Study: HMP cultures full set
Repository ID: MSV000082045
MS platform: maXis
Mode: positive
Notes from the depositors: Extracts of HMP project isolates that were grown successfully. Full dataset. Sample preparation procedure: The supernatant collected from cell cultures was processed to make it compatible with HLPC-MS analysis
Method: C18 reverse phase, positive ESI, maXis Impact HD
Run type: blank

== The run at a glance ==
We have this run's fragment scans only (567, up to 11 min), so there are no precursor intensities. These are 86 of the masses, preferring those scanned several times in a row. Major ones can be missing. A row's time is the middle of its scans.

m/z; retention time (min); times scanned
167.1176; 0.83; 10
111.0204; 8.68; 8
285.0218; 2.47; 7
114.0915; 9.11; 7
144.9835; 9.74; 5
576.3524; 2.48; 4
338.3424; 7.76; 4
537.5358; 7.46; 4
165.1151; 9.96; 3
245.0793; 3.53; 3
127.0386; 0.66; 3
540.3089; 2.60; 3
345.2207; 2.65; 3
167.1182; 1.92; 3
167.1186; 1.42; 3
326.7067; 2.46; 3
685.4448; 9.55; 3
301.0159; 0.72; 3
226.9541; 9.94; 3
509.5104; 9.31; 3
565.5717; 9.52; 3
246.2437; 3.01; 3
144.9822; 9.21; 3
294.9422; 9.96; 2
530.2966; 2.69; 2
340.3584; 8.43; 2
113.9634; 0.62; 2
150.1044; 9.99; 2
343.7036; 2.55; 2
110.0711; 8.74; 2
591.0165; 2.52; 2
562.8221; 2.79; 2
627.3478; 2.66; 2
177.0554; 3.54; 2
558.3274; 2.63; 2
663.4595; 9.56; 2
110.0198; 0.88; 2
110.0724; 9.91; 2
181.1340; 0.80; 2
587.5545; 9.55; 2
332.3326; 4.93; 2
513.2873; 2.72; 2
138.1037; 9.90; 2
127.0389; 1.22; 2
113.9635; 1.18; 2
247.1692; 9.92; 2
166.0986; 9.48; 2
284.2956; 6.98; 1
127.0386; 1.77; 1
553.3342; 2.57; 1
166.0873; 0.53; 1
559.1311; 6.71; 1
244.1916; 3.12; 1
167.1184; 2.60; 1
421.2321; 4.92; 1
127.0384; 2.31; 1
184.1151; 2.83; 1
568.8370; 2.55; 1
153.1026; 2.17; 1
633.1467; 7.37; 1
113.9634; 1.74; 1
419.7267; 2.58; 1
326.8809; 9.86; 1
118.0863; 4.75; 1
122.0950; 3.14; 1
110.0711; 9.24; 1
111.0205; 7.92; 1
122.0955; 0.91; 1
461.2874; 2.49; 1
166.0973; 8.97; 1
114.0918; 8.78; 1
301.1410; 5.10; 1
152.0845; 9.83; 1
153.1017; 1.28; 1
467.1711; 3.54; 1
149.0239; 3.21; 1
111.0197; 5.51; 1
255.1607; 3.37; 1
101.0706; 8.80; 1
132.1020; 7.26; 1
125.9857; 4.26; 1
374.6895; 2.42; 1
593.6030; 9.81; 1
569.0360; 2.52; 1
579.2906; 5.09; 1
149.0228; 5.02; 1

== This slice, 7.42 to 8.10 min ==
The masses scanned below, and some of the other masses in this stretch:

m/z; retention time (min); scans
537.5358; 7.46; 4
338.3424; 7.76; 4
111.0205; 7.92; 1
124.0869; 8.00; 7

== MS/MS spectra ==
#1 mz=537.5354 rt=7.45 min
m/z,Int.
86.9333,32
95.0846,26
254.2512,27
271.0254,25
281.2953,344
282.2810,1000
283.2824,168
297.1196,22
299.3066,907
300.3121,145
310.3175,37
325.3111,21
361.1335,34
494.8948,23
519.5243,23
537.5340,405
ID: Ion formula C34H69N2O2+; adduct and structure open. A better scan would help confirm this.

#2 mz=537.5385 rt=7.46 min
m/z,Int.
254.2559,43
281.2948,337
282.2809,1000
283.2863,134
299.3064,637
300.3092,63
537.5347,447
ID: Ion formula C34H69N2O2+; adduct and structure open. A better scan would help confirm this.

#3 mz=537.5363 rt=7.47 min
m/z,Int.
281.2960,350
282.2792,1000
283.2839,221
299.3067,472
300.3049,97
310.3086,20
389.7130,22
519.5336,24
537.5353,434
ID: Tentatively N-[2-(hexadecanoylamino)ethyl]hexadecanamide, CCCCCCCCCCCCCCCC(=O)NCCNC(=O)CCCCCCCCCCCCCCC or a related isomer (C34H68N2O2, [M+H]+). Likely class: Fatty Acyls.
Peaks:
- 537.5353 C34H69N2O2+ (precursor)
- 299.3067 C18H39N2O+
- 282.2792 C18H36NO+
- 281.2960 C18H37N2+

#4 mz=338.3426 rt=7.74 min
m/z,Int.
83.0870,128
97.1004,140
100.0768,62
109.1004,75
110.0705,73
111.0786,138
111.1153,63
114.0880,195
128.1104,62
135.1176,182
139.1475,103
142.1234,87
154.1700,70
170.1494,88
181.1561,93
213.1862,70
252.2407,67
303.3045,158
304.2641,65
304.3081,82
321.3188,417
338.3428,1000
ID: Ion formula C22H44NO+; adduct and structure open.

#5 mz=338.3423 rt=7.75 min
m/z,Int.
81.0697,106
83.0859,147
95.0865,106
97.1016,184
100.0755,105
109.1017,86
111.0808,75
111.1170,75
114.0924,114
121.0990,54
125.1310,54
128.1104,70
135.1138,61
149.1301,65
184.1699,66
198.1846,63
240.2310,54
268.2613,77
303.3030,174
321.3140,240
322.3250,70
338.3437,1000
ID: Likely formula C22H43NO ([M+H]+, ion C22H44NO+). Likely class: Fatty Acyls.
Peaks:
- 338.3437 C22H44NO+ (precursor)
- 321.3140 C22H41O+ (loss of NH3)
- 303.3030 C22H39+ (loss of H2O + NH3)
- 268.2613 C17H34NO+ (loss of C5H10)
- 240.2310 C15H30NO+ (loss of C7H14)
- 198.1846 C12H24NO+
- 184.1699 C11H22NO+
- 125.1310 C9H17+
- 111.1170 C8H15+
- 111.0808 C7H11O+
- 109.1017 C8H13+
- 100.0755 C5H10NO+
- 97.1016 C7H13+
- 95.0865 C7H11+
- 83.0859 C6H11+
- 81.0697 C6H9+

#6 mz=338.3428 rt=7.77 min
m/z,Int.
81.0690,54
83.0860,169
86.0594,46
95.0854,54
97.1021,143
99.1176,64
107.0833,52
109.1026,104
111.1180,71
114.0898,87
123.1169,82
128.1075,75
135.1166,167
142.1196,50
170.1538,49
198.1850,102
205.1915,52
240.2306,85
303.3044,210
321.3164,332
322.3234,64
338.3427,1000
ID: Tentatively the lipid FA 22:1 amide (C22H43NO, [M+H]+).
Peaks:
- 338.3427 C22H44NO+ (precursor)
- 321.3164 C22H41O+ (loss of NH3)
- 303.3044 C22H39+ (loss of H2O + NH3)
- 240.2306 C15H30NO+ (loss of C7H14)
- 198.1850 C12H24NO+
- 170.1538 C10H20NO+
- 135.1166 C10H15+
- 128.1075 C7H14NO+
- 123.1169 C9H15+
- 114.0898 C6H12NO+
- 99.1176 C7H15+
- 97.1021 C7H13+
- 95.0854 C7H11+
- 86.0594 C4H8NO+
- 83.0860 C6H11+
- 81.0690 C6H9+

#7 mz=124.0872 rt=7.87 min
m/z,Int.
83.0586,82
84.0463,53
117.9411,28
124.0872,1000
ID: Ion formula C6H10N3+; adduct and structure open. A better scan would help confirm this.

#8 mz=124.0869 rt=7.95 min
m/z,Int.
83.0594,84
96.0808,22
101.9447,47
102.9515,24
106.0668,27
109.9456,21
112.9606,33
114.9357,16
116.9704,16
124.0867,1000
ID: Ion formula probably C6H10N3+.

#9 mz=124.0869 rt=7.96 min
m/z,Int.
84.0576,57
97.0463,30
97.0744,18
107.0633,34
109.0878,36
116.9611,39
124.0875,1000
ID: Likely formula C6H9N3 ([M+H]+, ion C6H10N3+).

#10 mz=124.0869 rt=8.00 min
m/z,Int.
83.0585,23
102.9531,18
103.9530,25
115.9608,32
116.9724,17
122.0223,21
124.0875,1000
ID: Ion formula C6H10N3+; adduct and structure open. A better scan would help confirm this.

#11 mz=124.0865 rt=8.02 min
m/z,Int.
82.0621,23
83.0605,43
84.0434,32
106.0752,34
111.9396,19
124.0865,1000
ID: Ion formula C6H10N3+; adduct and structure open.

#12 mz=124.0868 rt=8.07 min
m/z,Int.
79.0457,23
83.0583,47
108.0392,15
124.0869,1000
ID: Ion formula probably C6H10N3+.

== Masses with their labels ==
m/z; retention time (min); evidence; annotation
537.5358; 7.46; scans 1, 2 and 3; tentatively N-[2-(hexadecanoylamino)ethyl]hexadecanamide or an isomer, C34H68N2O2 [M+H]+, usually a lab contaminant
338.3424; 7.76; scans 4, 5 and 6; tentatively FA 22:1 amide, C22H43NO [M+H]+, usually a lab contaminant
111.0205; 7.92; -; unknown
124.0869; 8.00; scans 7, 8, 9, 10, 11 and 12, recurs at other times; probably C6H9N3 [M+H]+ (perhaps background, or a peak's tail)